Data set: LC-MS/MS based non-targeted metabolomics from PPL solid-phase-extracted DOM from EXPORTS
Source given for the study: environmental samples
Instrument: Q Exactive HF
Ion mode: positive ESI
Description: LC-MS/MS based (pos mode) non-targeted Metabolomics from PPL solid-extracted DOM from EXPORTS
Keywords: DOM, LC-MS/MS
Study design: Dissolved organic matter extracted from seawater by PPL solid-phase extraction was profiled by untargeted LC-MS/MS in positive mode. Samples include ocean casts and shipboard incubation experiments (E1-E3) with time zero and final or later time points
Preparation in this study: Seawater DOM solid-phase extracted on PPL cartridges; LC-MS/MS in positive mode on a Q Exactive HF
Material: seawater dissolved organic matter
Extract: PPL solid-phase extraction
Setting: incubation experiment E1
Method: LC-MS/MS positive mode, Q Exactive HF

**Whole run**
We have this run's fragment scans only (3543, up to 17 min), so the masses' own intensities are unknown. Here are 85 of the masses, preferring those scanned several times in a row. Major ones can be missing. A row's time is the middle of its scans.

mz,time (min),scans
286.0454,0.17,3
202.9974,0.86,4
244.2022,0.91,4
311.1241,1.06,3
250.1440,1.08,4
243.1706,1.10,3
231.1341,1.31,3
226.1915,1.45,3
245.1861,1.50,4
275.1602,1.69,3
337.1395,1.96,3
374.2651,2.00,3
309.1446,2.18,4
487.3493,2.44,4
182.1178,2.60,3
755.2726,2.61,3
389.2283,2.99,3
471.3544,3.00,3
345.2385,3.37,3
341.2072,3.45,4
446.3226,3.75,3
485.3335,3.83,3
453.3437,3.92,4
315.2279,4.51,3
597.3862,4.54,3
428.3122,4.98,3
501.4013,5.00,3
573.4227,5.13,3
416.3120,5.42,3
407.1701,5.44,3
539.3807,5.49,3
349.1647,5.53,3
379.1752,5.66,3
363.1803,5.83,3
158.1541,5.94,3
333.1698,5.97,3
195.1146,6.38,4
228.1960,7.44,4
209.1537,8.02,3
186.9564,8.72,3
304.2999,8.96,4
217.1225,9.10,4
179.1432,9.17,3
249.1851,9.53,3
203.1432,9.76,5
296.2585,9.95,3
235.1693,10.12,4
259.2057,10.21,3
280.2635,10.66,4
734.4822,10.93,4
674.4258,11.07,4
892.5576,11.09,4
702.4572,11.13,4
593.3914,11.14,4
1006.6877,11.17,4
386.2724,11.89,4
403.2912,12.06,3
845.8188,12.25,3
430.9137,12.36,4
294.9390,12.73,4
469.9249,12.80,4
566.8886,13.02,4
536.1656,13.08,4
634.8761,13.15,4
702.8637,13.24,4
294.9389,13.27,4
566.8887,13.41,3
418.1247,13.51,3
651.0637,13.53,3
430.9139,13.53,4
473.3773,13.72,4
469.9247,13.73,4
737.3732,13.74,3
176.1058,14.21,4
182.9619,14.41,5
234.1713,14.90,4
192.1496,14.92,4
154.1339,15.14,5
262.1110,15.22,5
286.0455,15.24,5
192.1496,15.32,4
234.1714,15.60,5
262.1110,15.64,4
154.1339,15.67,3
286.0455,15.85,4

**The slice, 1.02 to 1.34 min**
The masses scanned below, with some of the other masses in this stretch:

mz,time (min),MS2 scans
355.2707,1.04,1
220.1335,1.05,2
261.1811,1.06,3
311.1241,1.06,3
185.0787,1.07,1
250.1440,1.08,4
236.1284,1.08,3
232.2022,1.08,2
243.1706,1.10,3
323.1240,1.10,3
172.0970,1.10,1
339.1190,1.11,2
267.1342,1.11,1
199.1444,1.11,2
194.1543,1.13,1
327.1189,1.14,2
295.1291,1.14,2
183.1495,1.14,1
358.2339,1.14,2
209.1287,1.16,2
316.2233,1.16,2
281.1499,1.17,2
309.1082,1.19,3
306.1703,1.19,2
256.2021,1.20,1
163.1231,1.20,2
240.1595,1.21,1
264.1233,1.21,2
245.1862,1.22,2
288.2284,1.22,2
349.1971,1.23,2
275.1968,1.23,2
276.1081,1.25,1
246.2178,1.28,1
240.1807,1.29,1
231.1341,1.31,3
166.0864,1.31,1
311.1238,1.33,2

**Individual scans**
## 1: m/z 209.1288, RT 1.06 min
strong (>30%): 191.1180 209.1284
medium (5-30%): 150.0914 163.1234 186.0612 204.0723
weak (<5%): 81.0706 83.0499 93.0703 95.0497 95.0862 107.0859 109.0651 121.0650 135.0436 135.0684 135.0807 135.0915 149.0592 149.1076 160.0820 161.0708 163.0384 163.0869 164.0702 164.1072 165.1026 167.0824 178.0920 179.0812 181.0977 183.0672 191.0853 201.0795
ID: Composition C11H17N2O2+; not identified further.
Fragment ions: m/z 150.0914 C9H12NO+; m/z 163.0869 C9H11N2O+; m/z 163.1234 C10H15N2+; m/z 191.1180 C11H15N2O+; m/z 209.1284 precursor

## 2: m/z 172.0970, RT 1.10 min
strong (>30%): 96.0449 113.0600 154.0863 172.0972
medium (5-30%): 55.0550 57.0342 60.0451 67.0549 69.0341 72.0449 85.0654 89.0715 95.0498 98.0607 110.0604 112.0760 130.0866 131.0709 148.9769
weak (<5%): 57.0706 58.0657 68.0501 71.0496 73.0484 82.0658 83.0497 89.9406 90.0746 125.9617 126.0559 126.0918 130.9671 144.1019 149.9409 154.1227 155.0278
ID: Composition C8H14NO3+; not identified further.
Fragment ions: m/z 55.0550 C4H7+; m/z 57.0342 C3H5O+; m/z 60.0451 C2H6NO+; m/z 67.0549 C5H7+; m/z 69.0341 C4H5O+; m/z 71.0496 C4H7O+; m/z 72.0449 C3H6NO+; m/z 83.0497 C5H7O+; m/z 85.0654 C5H9O+; m/z 95.0498 C6H7O+; m/z 96.0449 C5H6NO+; m/z 98.0607 C5H8NO+; m/z 110.0604 C6H8NO+; m/z 112.0760 C6H10NO+; m/z 113.0600 C6H9O2+; m/z 130.0866 C6H12NO2+; m/z 131.0709 C6H11O3+; m/z 154.0863 C8H12NO2+; m/z 172.0972 precursor

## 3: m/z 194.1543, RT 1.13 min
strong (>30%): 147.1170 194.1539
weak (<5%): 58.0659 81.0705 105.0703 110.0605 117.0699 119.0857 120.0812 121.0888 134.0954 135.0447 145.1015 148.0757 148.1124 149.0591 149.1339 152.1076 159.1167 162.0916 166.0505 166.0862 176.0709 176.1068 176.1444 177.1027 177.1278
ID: Composition C12H20NO+; not identified further.
Fragment ions: m/z 105.0703 C8H9+; m/z 121.0888 C8H11N+•; m/z 147.1170 C11H15+; m/z 159.1167 C12H15+; m/z 194.1539 precursor

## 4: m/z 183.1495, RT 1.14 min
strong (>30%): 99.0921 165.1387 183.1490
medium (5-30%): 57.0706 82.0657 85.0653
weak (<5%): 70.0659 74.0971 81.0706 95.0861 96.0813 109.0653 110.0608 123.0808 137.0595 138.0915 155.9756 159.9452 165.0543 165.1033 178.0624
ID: Composition C10H19N2O+; not identified further.
Fragment ions: m/z 57.0706 C4H9+; m/z 82.0657 C5H8N+; m/z 85.0653 C5H9O+; m/z 99.0921 C5H11N2+; m/z 165.1387 C10H17N2+; m/z 183.1490 precursor

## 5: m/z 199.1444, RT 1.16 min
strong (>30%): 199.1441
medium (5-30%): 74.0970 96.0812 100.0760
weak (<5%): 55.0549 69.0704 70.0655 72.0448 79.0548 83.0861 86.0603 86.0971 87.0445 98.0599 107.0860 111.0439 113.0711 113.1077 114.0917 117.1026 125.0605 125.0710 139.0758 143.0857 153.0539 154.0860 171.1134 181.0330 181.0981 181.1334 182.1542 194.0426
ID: Composition C10H19N2O2+; not identified further.
Fragment ions: m/z 69.0704 C5H9+; m/z 72.0448 C3H6NO+; m/z 74.0970 C4H12N+; m/z 79.0548 C6H7+; m/z 83.0861 C6H11+; m/z 86.0603 C4H8NO+; m/z 87.0445 C4H7O2+; m/z 96.0812 C6H10N+; m/z 100.0760 C5H10NO+; m/z 113.1077 C6H13N2+; m/z 114.0917 C6H12NO+; m/z 181.1334 C10H17N2O+; m/z 199.1441 precursor

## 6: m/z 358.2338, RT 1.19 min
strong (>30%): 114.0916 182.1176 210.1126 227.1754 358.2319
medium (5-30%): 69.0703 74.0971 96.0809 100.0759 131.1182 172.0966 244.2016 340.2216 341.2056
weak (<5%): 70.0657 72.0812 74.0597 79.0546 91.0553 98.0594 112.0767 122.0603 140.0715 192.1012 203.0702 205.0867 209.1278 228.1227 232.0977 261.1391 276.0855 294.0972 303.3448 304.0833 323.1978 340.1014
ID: Fragments with one fitting formula: 131.1182 C6H15N2O+, 114.0916 C6H12NO+, 100.0759 C5H10NO+, 96.0809 C6H10N+, 74.0971 C4H12N+, 69.0703 C5H9+. Formula: undetermined. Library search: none.

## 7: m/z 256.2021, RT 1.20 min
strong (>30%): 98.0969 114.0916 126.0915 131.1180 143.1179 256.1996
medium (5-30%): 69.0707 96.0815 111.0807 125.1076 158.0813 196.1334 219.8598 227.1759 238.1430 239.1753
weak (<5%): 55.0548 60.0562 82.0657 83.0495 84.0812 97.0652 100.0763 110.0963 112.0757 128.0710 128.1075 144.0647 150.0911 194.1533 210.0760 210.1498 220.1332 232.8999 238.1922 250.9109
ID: Composition C13H26N3O2+; not identified further.
Fragment ions: m/z 69.0707 C5H9+; m/z 96.0815 C6H10N+; m/z 98.0969 C6H12N+; m/z 111.0807 C7H11O+; m/z 112.0757 C6H10NO+; m/z 114.0916 C6H12NO+; m/z 125.1076 C7H13N2+; m/z 126.0915 C7H12NO+; m/z 131.1180 C6H15N2O+; m/z 143.1179 C7H15N2O+; m/z 196.1334 C11H18NO2+; m/z 227.1759 C12H23N2O2+; m/z 238.1922 C13H24N3O+; m/z 239.1753 C13H23N2O2+

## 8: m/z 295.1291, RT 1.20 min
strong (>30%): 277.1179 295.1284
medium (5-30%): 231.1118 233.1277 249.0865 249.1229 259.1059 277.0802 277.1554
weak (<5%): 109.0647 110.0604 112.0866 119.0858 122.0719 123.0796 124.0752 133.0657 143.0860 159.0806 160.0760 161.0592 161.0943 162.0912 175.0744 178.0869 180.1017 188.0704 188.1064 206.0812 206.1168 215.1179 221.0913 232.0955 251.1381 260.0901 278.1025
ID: Composition C14H19N2O5+; not identified further. A better scan would help confirm this.

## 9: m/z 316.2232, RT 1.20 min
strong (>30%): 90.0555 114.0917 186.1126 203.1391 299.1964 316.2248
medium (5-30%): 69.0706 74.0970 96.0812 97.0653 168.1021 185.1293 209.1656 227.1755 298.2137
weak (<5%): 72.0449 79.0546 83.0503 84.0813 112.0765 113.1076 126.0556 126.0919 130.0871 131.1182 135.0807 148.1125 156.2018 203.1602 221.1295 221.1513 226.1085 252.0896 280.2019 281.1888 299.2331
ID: C15H30N3O4+; most likely C15H29N3O4 as [M+H]+. No structure assigned. Likely class: Carboxylic acids and derivatives.
Fragment ions: m/z 69.0706 C5H9+; m/z 72.0449 C3H6NO+; m/z 74.0970 C4H12N+; m/z 79.0546 C6H7+; m/z 90.0555 C3H8NO2+; m/z 96.0812 C6H10N+; m/z 97.0653 C6H9O+; m/z 114.0917 C6H12NO+; m/z 126.0919 C7H12NO+; m/z 131.1182 C6H15N2O+; m/z 168.1021 C9H14NO2+; m/z 185.1293 C9H17N2O2+; m/z 186.1126 C9H16NO3+; m/z 203.1391 C9H19N2O3+; m/z 209.1656 C12H21N2O+; m/z 227.1755 C12H23N2O2+; m/z 298.2137 C15H28N3O3+; m/z 316.2248 precursor
Chance of each structure for C15H29N3O4 [M+H]+: NCCCCCC(=O)NCCCCCC(=O)NCCC(=O)O (in silico) (0.21); not listed (0.79)

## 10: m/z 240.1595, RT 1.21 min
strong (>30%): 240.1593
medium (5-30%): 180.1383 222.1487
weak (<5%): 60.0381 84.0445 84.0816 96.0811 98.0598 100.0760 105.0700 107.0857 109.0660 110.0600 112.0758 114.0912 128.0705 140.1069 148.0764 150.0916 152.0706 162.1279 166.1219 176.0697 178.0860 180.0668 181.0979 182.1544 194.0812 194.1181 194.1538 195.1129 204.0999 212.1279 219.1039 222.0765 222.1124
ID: Composition C13H22NO3+; not identified further.
Fragment ions: m/z 84.0445 C4H6NO+; m/z 84.0816 C5H10N+; m/z 96.0811 C6H10N+; m/z 98.0598 C5H8NO+; m/z 100.0760 C5H10NO+; m/z 105.0700 C8H9+; m/z 107.0857 C8H11+; m/z 109.0660 C7H9O+; m/z 110.0600 C6H8NO+; m/z 112.0758 C6H10NO+; m/z 114.0912 C6H12NO+; m/z 128.0705 C6H10NO2+; m/z 140.1069 C8H14NO+; m/z 150.0916 C9H12NO+; m/z 152.0706 C8H10NO2+; m/z 162.1279 C11H16N+; m/z 178.0860 C10H12NO2+; m/z 180.1383 C11H18NO+; m/z 182.1544 C11H20NO+; m/z 194.1181 C11H16NO2+; m/z 194.1538 C12H20NO+; m/z 222.1487 C13H20NO2+; m/z 240.1593 precursor

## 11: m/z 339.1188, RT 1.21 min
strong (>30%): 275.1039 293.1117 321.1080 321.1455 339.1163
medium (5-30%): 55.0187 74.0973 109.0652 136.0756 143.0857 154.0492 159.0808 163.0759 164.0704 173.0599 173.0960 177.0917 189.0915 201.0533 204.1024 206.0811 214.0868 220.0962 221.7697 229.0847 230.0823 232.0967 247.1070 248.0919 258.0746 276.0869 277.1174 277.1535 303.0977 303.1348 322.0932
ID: Neutral losses: NH3 to 322.0932, 2 H2O to 303.0977, CH2O2 + H2O to 275.1039. Fragments with one fitting formula: 143.0857 C11H11+, 109.0652 C7H9O+. Formula: undetermined. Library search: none.

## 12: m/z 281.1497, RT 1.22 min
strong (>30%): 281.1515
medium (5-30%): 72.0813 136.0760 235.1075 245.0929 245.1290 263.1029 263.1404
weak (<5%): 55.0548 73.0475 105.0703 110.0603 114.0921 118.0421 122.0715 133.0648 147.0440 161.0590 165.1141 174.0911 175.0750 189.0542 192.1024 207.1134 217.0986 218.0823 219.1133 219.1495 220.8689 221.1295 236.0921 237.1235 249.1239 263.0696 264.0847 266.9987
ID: Composition C14H21N2O4+; not identified further.
Fragment ions: m/z 55.0548 C4H7+; m/z 72.0813 C4H10N+; m/z 105.0703 C8H9+; m/z 110.0603 C6H8NO+; m/z 114.0921 C6H12NO+; m/z 118.0421 C8H6O+•; m/z 133.0648 C9H9O+; m/z 136.0760 C8H10NO+; m/z 147.0440 C9H7O2+; m/z 174.0911 C11H12NO+; m/z 175.0750 C11H11O2+; m/z 192.1024 C11H14NO2+; m/z 207.1134 C11H15N2O2+; m/z 217.0986 C12H13N2O2+; m/z 218.0823 C12H12NO3+; m/z 219.1133 C12H15N2O2+; m/z 219.1495 C13H19N2O+; m/z 221.1295 C12H17N2O2+; m/z 236.0921 C12H14NO4+; m/z 237.1235 C12H17N2O3+; m/z 245.1290 C14H17N2O2+; m/z 249.1239 C13H17N2O3+; m/z 263.1404 C14H19N2O3+; m/z 281.1515 precursor

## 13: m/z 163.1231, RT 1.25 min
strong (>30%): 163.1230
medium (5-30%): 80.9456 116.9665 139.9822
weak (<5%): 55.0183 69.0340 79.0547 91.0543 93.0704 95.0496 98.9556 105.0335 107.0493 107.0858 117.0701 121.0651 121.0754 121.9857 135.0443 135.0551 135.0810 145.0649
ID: Tentative composition C10H15N2+. May be an in-source fragment.

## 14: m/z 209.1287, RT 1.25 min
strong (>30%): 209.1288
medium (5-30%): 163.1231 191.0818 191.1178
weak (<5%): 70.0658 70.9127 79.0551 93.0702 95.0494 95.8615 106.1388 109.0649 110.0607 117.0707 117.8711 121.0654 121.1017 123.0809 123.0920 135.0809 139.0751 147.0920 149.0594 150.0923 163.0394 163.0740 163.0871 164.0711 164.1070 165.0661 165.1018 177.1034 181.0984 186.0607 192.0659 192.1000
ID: Composition C11H17N2O2+; not identified further. A better scan would help confirm this.
Fragment ions: m/z 70.0658 C4H8N+; m/z 79.0551 C6H7+; m/z 93.0702 C7H9+; m/z 95.0494 C6H7O+; m/z 109.0649 C7H9O+; m/z 110.0607 C6H8NO+; m/z 117.0707 C9H9+; m/z 121.0654 C8H9O+; m/z 121.1017 C9H13+; m/z 123.0809 C8H11O+; m/z 123.0920 C7H11N2+; m/z 135.0809 C9H11O+; m/z 139.0751 C8H11O2+; m/z 147.0920 C9H11N2+; m/z 149.0594 C9H9O2+; m/z 150.0923 C9H12NO+; m/z 163.0871 C9H11N2O+; m/z 163.1231 C10H15N2+; m/z 164.0711 C9H10NO2+; m/z 164.1070 C10H14NO+; m/z 165.0661 C8H9N2O2+; m/z 177.1034 C10H13N2O+; m/z 181.0984 C9H13N2O2+; m/z 191.1178 C11H15N2O+; m/z 209.1288 precursor

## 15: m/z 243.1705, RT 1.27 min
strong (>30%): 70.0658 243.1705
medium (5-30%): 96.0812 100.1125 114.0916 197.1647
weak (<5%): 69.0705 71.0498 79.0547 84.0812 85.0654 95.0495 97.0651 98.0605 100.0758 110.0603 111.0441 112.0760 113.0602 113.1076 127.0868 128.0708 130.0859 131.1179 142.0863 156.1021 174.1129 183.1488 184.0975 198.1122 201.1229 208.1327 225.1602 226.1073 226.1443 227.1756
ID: Composition C12H23N2O3+; not identified further.
Fragment ions: m/z 69.0705 C5H9+; m/z 70.0658 C4H8N+; m/z 71.0498 C4H7O+; m/z 84.0812 C5H10N+; m/z 96.0812 C6H10N+; m/z 98.0605 C5H8NO+; m/z 100.0758 C5H10NO+; m/z 100.1125 C6H14N+; m/z 110.0603 C6H8NO+; m/z 112.0760 C6H10NO+; m/z 113.1076 C6H13N2+; m/z 114.0916 C6H12NO+; m/z 128.0708 C6H10NO2+; m/z 130.0859 C6H12NO2+; m/z 131.1179 C6H15N2O+; m/z 197.1647 C11H21N2O+; m/z 225.1602 C12H21N2O2+; m/z 226.1443 C12H20NO3+; m/z 243.1705 precursor

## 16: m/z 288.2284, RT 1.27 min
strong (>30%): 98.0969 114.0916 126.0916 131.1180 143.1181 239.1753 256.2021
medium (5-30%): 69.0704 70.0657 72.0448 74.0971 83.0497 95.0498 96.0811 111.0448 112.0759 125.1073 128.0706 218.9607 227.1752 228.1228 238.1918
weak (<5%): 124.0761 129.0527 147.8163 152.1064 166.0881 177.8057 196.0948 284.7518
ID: Neutral losses: CH4O to 256.2021. Fragments with one fitting formula: 143.1181 C7H15N2O+, 131.1180 C6H15N2O+, 128.0706 C6H10NO2+, 126.0916 C7H12NO+, 125.1073 C7H13N2+, 114.0916 C6H12NO+, 112.0759 C6H10NO+, 98.0969 C6H12N+, 96.0811 C6H10N+, 83.0497 C5H7O+, 74.0971 C4H12N+, 72.0448 C3H6NO+, 70.0657 C4H8N+, 69.0704 C5H9+. Formula: undetermined. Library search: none.

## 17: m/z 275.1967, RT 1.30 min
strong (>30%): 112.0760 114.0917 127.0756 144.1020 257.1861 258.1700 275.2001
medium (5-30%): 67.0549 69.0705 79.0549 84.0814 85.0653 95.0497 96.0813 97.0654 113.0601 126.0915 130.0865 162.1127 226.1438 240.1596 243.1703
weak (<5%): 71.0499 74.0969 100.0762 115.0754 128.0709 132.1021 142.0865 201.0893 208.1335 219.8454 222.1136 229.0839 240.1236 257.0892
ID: C13H27N2O4+; most likely C13H26N2O4 as [M+H]+. No structure assigned.
Fragment ions: m/z 67.0549 C5H7+; m/z 69.0705 C5H9+; m/z 79.0549 C6H7+; m/z 84.0814 C5H10N+; m/z 85.0653 C5H9O+; m/z 95.0497 C6H7O+; m/z 96.0813 C6H10N+; m/z 97.0654 C6H9O+; m/z 112.0760 C6H10NO+; m/z 113.0601 C6H9O2+; m/z 114.0917 C6H12NO+; m/z 126.0915 C7H12NO+; m/z 127.0756 C7H11O2+; m/z 130.0865 C6H12NO2+; m/z 132.1021 C6H14NO2+; m/z 142.0865 C7H12NO2+; m/z 144.1020 C7H14NO2+; m/z 162.1127 C7H16NO3+; m/z 208.1335 C12H18NO2+; m/z 226.1438 C12H20NO3+; m/z 240.1596 C13H22NO3+; m/z 243.1703 C12H23N2O3+; m/z 257.1861 C13H25N2O3+; m/z 258.1700 C13H24NO4+; m/z 275.2001 precursor

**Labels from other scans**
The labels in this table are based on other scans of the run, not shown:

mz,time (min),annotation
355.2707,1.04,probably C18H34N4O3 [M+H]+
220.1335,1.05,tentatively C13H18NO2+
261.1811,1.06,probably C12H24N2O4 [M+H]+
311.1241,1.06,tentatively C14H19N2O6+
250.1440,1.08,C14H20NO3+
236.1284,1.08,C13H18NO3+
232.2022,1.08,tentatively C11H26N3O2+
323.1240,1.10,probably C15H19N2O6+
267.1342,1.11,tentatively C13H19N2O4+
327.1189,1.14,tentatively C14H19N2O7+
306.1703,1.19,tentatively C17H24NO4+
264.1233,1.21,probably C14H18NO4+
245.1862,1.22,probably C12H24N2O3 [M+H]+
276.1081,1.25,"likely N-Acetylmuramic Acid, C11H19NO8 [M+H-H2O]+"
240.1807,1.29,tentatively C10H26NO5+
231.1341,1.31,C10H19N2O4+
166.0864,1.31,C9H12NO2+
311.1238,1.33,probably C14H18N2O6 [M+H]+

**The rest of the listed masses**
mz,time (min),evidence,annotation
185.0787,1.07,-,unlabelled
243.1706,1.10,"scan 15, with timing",probably [M+H-H2O]+ of the molecule that gives 261.1811 (C12H24N2O4)
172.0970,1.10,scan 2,C8H14NO3+
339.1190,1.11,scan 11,unlabelled
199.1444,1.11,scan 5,C10H19N2O2+
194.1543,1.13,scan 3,C12H20NO+
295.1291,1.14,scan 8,probably C14H19N2O5+
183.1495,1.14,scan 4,C10H19N2O+
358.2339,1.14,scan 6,unlabelled
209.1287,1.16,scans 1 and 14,C11H17N2O2+
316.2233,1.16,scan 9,probably C15H29N3O4 [M+H]+
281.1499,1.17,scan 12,C14H21N2O4+
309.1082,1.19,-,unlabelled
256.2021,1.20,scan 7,C13H26N3O2+
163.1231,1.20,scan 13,tentatively C10H15N2+
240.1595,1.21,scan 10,C13H22NO3+
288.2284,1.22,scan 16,unlabelled
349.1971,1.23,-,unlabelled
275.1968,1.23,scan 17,probably C13H26N2O4 [M+H]+
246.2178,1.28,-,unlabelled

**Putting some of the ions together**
- At 1.06 min, 2 masses probably come from one molecule, C12H24N2O4: 261.1811 [M+H]+ and 243.1706 [M+H-H2O]+.